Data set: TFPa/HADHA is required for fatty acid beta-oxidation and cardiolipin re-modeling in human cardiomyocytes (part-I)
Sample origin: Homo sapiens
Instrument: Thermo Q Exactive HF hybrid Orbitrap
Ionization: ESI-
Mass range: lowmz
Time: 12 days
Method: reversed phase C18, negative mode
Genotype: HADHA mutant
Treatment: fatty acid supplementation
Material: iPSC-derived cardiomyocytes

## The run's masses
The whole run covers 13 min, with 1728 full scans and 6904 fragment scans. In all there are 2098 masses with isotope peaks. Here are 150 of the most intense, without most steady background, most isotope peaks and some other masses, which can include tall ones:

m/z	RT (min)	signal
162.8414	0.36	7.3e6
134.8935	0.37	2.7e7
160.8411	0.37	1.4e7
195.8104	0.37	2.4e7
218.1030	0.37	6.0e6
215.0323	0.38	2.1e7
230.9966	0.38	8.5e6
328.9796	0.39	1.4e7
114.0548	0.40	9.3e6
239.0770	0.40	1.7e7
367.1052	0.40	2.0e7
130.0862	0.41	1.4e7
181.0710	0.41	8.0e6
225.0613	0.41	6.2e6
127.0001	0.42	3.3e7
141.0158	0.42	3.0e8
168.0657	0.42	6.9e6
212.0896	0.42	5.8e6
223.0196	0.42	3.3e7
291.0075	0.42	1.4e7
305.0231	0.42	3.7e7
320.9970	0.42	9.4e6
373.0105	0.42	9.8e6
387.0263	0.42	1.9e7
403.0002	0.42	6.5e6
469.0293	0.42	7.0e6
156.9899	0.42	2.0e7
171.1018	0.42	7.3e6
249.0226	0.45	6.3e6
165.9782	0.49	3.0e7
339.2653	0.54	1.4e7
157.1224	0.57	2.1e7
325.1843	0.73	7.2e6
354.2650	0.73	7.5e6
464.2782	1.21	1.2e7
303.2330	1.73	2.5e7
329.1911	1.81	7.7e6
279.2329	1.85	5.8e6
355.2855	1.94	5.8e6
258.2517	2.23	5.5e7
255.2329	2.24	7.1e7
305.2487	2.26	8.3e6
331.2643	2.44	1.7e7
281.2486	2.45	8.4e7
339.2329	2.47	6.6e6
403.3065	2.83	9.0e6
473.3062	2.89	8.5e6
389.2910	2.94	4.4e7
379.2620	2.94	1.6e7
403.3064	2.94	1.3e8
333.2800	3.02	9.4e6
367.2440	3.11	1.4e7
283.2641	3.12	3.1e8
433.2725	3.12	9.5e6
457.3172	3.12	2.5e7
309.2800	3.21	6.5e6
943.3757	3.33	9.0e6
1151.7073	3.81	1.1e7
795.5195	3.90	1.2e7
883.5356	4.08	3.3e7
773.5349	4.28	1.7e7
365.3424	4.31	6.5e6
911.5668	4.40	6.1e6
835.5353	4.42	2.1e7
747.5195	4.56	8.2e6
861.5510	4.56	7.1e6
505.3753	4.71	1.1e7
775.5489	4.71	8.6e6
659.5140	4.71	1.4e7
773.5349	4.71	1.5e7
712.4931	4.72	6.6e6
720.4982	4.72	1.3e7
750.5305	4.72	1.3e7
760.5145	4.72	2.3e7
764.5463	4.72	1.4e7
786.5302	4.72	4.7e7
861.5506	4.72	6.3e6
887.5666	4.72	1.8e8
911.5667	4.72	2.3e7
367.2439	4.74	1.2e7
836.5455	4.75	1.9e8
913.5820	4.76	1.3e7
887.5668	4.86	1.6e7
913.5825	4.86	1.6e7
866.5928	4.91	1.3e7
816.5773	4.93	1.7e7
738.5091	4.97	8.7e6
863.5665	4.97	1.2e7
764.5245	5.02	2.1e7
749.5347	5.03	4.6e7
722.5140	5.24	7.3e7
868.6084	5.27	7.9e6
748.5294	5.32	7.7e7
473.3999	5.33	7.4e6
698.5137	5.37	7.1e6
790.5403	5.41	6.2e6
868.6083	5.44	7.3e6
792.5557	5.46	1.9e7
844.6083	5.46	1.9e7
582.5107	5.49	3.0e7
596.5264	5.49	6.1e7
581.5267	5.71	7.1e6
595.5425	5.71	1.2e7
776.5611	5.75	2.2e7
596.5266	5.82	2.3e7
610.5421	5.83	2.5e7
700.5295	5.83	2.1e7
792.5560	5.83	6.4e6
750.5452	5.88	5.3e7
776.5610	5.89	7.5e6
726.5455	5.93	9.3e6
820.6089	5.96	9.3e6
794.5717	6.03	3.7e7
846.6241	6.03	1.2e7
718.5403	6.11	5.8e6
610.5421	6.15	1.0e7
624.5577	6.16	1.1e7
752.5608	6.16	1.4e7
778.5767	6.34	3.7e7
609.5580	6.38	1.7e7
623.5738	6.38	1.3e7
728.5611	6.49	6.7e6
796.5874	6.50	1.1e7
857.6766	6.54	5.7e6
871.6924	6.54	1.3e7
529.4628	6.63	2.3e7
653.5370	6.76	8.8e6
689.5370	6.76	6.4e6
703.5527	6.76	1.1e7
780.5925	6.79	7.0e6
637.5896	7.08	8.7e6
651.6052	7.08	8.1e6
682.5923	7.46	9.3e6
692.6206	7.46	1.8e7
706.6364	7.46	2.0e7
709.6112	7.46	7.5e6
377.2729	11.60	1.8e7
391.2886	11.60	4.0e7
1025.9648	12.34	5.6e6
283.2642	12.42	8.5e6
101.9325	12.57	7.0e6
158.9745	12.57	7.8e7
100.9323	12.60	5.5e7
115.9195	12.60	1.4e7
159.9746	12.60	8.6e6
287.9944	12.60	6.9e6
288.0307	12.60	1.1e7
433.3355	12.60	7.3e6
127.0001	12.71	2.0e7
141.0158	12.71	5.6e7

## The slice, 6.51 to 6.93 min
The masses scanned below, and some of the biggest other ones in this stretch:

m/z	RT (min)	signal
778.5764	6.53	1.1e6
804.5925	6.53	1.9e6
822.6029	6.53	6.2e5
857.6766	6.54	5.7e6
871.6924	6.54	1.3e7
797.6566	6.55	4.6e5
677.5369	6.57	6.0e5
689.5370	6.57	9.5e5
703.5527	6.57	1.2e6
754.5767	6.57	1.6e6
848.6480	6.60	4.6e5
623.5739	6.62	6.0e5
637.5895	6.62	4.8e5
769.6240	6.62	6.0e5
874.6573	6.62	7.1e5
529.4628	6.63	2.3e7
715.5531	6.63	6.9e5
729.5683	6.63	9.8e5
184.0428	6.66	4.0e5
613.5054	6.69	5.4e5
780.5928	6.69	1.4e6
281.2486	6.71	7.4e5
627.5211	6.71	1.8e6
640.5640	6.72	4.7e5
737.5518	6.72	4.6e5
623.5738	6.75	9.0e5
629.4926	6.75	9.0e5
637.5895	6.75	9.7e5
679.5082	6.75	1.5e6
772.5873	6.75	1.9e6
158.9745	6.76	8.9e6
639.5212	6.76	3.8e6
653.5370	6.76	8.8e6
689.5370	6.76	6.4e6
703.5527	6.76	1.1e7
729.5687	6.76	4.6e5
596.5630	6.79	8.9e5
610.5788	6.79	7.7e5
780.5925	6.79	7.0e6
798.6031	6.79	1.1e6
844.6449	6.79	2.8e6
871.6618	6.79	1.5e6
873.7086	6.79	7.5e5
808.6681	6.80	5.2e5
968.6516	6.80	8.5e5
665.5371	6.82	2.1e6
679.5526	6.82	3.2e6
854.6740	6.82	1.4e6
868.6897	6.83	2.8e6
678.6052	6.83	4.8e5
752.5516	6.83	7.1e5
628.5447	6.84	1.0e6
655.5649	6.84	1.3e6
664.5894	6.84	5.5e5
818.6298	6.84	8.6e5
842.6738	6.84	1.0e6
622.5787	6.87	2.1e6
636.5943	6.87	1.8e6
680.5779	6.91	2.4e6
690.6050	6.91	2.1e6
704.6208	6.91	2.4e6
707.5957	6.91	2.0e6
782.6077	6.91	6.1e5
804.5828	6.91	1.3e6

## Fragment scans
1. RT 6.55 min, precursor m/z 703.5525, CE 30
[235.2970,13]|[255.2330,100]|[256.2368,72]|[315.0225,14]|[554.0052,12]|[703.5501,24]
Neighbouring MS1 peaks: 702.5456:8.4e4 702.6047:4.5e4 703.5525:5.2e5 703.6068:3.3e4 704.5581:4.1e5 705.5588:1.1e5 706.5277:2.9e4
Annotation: Best ion formula, uncertain: C43H75O7-.

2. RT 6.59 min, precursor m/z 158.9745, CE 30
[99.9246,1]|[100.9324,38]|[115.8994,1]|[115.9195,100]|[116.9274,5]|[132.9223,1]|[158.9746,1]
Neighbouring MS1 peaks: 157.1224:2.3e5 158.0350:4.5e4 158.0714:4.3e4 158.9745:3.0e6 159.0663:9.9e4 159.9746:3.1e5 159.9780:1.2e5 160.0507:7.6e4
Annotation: Likely inorganic or metal-containing ion.

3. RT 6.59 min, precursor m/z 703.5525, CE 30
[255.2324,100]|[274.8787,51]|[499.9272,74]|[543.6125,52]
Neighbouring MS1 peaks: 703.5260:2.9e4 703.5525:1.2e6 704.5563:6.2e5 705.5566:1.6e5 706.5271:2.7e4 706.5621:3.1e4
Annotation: Best ion formula, uncertain: C43H75O7-. A better scan would help confirm this. Some main peaks are unassigned, so the spectrum may be mixed.

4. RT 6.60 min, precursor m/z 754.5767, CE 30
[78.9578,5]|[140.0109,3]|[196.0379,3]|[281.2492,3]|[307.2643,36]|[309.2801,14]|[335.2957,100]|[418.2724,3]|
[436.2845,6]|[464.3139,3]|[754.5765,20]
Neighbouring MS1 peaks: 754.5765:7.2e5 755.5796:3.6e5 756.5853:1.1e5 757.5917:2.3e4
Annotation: Ion C43H81NO7P-, likely [M-H]- of C43H82NO7P; structure open. Likely class: Glycerophospholipids.
Peak assignments:
- 307.2643 = C20H35O2-
- 309.2801 = C20H37O2-
- 335.2957 = C22H39O2-
- 754.5765 = precursor

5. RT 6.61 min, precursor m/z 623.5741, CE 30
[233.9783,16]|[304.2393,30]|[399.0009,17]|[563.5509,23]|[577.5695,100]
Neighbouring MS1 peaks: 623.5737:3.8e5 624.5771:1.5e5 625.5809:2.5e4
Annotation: Ion formula C38H75N2O4-; adduct and structure open. A better scan would help confirm this.

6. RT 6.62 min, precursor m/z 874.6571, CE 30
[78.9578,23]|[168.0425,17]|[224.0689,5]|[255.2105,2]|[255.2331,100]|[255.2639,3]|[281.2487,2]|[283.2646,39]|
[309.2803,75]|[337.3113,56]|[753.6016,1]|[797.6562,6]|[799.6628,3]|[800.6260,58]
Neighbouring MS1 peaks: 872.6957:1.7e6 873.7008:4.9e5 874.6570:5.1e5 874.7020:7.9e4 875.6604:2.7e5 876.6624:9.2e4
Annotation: Tentatively the lipid PC 38:1 (C46H90NO8P, [M+CH3COO]-).
Peak assignments:
- 168.0425 = C4H11NO4P-
- 224.0689 = C7H15NO5P-
- 255.2331 = C16H31O2-
- 283.2646 = C18H35O2-
- 309.2803 = C20H37O2-
- 337.3113 = C22H41O2-

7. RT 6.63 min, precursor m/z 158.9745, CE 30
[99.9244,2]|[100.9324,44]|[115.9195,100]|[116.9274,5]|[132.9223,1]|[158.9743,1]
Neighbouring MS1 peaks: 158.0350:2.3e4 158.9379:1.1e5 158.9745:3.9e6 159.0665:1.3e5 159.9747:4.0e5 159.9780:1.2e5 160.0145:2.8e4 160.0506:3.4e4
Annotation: Likely inorganic or metal-containing ion.

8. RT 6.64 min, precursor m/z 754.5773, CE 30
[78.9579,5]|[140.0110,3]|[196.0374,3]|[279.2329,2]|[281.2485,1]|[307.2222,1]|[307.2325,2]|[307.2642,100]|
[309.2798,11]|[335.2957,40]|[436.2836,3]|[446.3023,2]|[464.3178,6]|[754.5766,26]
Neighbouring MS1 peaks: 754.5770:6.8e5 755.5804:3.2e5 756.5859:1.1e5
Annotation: Ion C43H81NO7P-, likely [M-H]- of C43H82NO7P; structure open. Likely class: Glycerophospholipids.
Peak assignments:
- 307.2642 = C20H35O2-
- 309.2798 = C20H37O2-
- 335.2957 = C22H39O2-
- 754.5766 = precursor

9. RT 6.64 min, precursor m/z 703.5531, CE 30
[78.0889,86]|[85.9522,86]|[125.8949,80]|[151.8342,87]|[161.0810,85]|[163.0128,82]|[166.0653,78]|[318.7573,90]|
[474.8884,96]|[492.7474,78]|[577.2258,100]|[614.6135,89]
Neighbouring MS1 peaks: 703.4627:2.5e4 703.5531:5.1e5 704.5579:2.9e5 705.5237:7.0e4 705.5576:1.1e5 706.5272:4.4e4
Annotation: Best ion formula, uncertain: C43H75O7-. A better scan would help confirm this. Some main peaks are unassigned, so the spectrum may be mixed.

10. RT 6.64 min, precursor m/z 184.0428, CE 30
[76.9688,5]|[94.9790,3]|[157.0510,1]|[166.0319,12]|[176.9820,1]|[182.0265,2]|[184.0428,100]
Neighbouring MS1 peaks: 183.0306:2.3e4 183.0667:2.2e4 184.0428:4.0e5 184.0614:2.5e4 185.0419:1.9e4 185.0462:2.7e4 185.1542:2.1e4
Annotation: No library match. Formula: undetermined. Losses from the precursor: H2O to 166.0319.

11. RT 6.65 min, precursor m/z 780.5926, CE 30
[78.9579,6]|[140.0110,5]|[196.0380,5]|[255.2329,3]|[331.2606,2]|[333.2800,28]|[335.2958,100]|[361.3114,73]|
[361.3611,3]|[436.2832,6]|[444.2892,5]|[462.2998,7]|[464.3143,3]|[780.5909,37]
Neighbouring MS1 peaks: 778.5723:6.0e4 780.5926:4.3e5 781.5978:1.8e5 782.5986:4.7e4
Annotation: Ion C45H83NO7P-, likely [M-H]- of C45H84NO7P; structure open. Likely class: Glycerophospholipids.
Peak assignments:
- 140.0110 = C2H7NO4P-
- 196.0380 = C5H11NO5P-
- 333.2800 = C22H37O2-
- 335.2958 = C22H39O2-
- 361.3114 = C24H41O2-
- 436.2832 = C21H43NO6P-
- 444.2892 = C23H43NO5P-
- 462.2998 = C23H45NO6P-
- 780.5909 = precursor

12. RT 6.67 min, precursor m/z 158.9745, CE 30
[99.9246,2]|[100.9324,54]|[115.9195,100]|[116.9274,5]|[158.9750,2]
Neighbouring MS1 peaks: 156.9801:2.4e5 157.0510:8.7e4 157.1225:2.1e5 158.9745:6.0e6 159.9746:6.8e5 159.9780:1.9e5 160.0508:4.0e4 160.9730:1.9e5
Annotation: Likely inorganic or metal-containing ion.

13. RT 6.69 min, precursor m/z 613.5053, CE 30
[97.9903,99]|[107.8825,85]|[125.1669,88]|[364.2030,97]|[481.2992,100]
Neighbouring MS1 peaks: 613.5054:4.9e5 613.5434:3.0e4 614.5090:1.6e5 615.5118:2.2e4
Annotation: Best ion formula, uncertain: C36H69O7-. Some main peaks are unassigned, so the spectrum may be mixed.

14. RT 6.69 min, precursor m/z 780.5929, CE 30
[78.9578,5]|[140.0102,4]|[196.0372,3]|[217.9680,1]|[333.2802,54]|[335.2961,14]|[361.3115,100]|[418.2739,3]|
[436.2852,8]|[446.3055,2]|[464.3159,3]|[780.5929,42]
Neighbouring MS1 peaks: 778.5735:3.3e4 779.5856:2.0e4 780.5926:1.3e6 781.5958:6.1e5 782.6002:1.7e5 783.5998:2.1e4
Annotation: Tentatively the lipid PE O-40:4 (C45H84NO7P, [M-H]-).
Peak assignments:
- 333.2802 = C22H37O2-
- 335.2961 = C22H39O2-
- 361.3115 = C24H41O2-
- 780.5929 = precursor

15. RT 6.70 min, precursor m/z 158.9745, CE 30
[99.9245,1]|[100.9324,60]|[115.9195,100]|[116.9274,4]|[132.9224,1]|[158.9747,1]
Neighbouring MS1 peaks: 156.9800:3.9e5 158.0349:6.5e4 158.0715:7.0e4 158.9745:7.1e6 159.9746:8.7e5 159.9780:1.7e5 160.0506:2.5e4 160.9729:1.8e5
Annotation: Likely inorganic or metal-containing ion.

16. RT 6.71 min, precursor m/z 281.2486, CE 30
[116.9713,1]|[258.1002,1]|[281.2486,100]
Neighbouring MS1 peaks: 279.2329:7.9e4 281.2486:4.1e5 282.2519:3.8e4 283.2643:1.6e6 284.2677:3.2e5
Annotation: Ion formula C18H33O2-; adduct and structure open. Possibly formed in the source.

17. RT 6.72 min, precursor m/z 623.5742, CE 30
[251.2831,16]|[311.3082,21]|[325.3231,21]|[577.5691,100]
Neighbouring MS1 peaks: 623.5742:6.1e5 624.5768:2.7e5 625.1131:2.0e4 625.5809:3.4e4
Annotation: Ion formula C38H75N2O4-; adduct and structure open. Likely class: Fatty Acyls.
Peak assignments:
- 325.3231 = C20H41N2O-
- 577.5691 = C37H73N2O2- (loss of CH2O2)

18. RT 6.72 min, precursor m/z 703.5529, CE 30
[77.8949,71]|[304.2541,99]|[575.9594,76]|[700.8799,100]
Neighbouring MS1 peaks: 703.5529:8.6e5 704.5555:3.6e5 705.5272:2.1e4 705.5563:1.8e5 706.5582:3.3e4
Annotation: Best ion formula, uncertain: C43H75O7-. A better scan would help confirm this. Some main peaks are unassigned, so the spectrum may be mixed.

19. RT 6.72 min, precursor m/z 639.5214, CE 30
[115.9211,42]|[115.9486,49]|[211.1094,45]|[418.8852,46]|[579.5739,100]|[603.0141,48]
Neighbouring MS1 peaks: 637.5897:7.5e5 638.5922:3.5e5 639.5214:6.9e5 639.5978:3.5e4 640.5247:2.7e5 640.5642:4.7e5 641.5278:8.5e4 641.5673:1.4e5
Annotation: Likely inorganic or metal-containing ion. A better scan would help confirm this.

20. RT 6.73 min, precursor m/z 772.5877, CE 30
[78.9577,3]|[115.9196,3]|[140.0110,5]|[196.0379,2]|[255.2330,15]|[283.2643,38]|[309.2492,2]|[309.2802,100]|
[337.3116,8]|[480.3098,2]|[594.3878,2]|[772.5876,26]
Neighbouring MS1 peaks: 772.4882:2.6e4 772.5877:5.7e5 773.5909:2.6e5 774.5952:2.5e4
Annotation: PE 18:0_20:1, C43H84NO8P, [M-H]-; phosphatidylethanolamine by its class-specific fragments. Chain lengths come from the fragments; sn-positions and double-bond positions are open.
Peak assignments:
- 140.0110 = C2H7NO4P-
- 255.2330 = C16H31O2-
- 283.2643 = C18H35O2-
- 309.2802 = C20H37O2-
- 337.3116 = C22H41O2-
- 772.5876 = precursor

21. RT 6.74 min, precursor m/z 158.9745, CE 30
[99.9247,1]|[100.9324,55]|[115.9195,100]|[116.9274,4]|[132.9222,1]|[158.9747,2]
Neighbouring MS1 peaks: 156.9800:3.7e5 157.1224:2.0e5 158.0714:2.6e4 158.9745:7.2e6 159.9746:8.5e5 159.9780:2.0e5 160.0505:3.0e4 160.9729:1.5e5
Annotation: Likely inorganic or metal-containing ion.

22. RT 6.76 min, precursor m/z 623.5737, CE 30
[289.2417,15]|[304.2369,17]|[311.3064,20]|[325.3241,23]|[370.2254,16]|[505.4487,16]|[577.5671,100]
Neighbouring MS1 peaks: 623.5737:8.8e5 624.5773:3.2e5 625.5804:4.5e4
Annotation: Ion formula C38H75N2O4-; adduct and structure open. Likely class: Fatty Acyls.
Peak assignments:
- 289.2417 = C19H31NO-•
- 311.3064 = C19H39N2O-
- 505.4487 = C32H59NO3-•
- 577.5671 = C37H73N2O2- (loss of CH2O2)

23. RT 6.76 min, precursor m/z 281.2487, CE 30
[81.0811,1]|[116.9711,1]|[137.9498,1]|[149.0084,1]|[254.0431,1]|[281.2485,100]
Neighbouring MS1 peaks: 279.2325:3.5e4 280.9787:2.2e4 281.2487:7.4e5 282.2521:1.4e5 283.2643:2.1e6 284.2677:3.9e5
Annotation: Best ion formula, uncertain: C18H33O2-. Possibly formed in the source.

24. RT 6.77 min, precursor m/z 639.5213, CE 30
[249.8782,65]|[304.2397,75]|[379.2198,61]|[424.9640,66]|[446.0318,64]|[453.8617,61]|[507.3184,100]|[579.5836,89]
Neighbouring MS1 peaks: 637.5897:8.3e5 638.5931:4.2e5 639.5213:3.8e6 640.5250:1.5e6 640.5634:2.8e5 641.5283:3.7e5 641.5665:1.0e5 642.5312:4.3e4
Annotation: Likely inorganic or metal-containing ion. A better scan would help confirm this.

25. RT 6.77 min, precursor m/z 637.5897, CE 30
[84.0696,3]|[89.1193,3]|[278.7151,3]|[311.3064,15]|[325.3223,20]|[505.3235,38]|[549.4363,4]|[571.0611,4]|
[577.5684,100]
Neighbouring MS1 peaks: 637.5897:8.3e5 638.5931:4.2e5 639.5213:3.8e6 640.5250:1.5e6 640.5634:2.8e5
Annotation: Ion formula C39H77N2O4-; adduct and structure open. Likely class: Fatty Acyls.
Peak assignments:
- 311.3064 = C19H39N2O-
- 325.3223 = C20H41N2O-
- 577.5684 = C37H73N2O2- (loss of C2H4O2)

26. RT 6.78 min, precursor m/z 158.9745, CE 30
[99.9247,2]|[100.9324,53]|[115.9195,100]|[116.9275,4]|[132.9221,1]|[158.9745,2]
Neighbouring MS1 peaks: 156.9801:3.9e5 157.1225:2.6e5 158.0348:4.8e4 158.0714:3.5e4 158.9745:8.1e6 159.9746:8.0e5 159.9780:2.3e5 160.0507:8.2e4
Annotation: Likely inorganic or metal-containing ion.

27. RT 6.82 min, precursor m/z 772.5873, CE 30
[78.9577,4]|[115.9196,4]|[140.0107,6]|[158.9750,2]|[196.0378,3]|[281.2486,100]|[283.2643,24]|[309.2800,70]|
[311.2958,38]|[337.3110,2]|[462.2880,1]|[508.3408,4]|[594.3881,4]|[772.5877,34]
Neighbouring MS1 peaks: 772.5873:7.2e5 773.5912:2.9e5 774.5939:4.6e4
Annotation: phosphatidylethanolamine; PE 38:1; C43H84NO8P; [M-H]-.
Peak assignments:
- 281.2486 = C18H33O2-
- 283.2643 = C18H35O2-
- 309.2800 = C20H37O2-
- 311.2958 = C20H39O2-
- 508.3408 = C25H51NO7P-
- 772.5877 = precursor

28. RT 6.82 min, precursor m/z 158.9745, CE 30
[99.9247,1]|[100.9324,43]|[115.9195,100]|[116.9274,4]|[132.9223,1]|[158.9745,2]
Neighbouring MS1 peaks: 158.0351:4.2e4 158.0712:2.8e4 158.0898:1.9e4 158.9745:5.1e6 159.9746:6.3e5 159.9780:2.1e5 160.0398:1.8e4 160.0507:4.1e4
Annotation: Likely inorganic or metal-containing ion.

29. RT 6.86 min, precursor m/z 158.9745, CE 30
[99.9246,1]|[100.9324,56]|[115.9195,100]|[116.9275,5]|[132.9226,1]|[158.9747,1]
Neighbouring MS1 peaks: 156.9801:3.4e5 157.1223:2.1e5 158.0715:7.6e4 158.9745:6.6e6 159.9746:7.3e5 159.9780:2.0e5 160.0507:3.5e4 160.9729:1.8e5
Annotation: Likely inorganic or metal-containing ion.

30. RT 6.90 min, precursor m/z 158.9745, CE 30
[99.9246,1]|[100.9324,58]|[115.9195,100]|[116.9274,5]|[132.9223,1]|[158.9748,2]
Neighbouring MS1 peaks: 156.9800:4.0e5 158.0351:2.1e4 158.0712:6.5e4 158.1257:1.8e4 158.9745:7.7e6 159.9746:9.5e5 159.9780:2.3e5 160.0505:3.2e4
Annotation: Likely inorganic or metal-containing ion.

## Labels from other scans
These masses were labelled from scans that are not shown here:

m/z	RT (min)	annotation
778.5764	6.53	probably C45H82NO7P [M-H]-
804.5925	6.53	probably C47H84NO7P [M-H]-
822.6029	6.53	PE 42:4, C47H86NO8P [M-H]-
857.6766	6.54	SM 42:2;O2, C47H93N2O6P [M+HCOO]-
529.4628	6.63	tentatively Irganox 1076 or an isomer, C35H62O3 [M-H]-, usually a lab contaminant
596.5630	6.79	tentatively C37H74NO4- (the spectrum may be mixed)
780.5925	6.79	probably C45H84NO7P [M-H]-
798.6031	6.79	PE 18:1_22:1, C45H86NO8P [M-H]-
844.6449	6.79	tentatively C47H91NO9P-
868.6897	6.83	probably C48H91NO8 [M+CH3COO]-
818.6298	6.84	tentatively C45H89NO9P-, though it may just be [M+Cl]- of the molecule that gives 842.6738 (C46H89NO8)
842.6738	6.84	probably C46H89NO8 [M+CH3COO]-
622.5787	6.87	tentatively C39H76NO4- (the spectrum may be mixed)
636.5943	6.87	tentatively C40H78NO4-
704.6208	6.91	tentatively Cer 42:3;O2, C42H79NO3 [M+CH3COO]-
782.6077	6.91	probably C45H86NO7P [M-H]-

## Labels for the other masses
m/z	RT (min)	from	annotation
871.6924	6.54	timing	probably [M+CH3COO]- of the molecule that gives 857.6766 (SM 42:2;O2)
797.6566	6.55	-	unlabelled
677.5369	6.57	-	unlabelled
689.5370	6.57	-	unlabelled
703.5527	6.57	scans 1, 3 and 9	tentatively C43H75O7-
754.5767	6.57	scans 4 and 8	probably C43H82NO7P [M-H]-
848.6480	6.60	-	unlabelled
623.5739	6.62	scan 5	probably C38H75N2O4-
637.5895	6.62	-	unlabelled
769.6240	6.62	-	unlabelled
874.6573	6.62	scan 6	tentatively PC 38:1, C46H90NO8P [M+CH3COO]-
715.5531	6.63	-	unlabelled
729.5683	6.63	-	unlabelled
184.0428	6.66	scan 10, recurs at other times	unlabelled (perhaps background, or a peak's tail)
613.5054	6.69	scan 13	tentatively C36H69O7- (the spectrum may be mixed)
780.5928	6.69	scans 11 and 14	tentatively PE O-40:4, C45H84NO7P [M-H]-
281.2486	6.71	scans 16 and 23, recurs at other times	probably C18H33O2- (perhaps background, or a peak's tail)
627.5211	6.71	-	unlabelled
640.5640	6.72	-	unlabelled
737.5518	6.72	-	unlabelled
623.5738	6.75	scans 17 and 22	C38H75N2O4-
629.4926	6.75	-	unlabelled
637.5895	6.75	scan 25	C39H77N2O4-
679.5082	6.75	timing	probably [M+Cl]- of the molecule that gives 703.5527 (tentatively C41H72O5)
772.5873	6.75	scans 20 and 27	PE 18:0_20:1, C43H84NO8P [M-H]-
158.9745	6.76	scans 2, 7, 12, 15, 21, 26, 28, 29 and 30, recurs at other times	probably an inorganic or metal-containing ion (perhaps background, or a peak's tail)
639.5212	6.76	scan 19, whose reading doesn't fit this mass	unlabelled
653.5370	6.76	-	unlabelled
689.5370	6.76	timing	probably [M+HCOO]- of the molecule that gives 703.5527 (tentatively C41H72O5)
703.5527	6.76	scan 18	tentatively C43H75O7- (the spectrum may be mixed), which with 689.5370 and 679.5082 fits [M+CH3COO]- of C41H72O5
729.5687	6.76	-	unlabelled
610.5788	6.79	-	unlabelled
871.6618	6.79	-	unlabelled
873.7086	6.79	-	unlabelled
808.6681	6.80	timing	probably [M-H]- of the molecule that gives 868.6897 (C48H91NO8)
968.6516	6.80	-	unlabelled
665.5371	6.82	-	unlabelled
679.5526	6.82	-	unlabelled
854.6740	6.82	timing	probably [M+HCOO]- of the molecule that gives 868.6897 (C48H91NO8)
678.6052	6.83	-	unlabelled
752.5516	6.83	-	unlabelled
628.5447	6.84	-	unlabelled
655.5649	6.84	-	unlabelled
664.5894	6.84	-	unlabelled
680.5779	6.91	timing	probably [M+Cl]- of the molecule that gives 704.6208 (tentatively Cer 42:3;O2)
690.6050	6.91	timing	probably [M+HCOO]- of the molecule that gives 704.6208 (tentatively Cer 42:3;O2)
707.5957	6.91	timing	probably [M+NO3]- of the molecule that gives 704.6208 (tentatively Cer 42:3;O2)
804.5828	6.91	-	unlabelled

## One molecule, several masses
- At 6.54 min, 2 masses probably come from one molecule, SM 42:2;O2 (C47H93N2O6P): 857.6766 [M+HCOO]- and 871.6924 [M+CH3COO]-.
- At 6.76 min, 3 masses probably come from one molecule, C41H72O5: 703.5527 [M+CH3COO]-, 689.5370 [M+HCOO]- and 679.5082 [M+Cl]-.
- At 6.83 min, 3 masses probably come from one molecule, C48H91NO8: 868.6897 [M+CH3COO]-, 808.6681 [M-H]- and 854.6740 [M+HCOO]-.
- At 6.91 min, 4 masses probably come from one molecule, tentatively Cer 42:3;O2 (C42H79NO3): 704.6208 [M+CH3COO]-, 690.6050 [M+HCOO]-, 680.5779 [M+Cl]- and 707.5957 [M+NO3]-.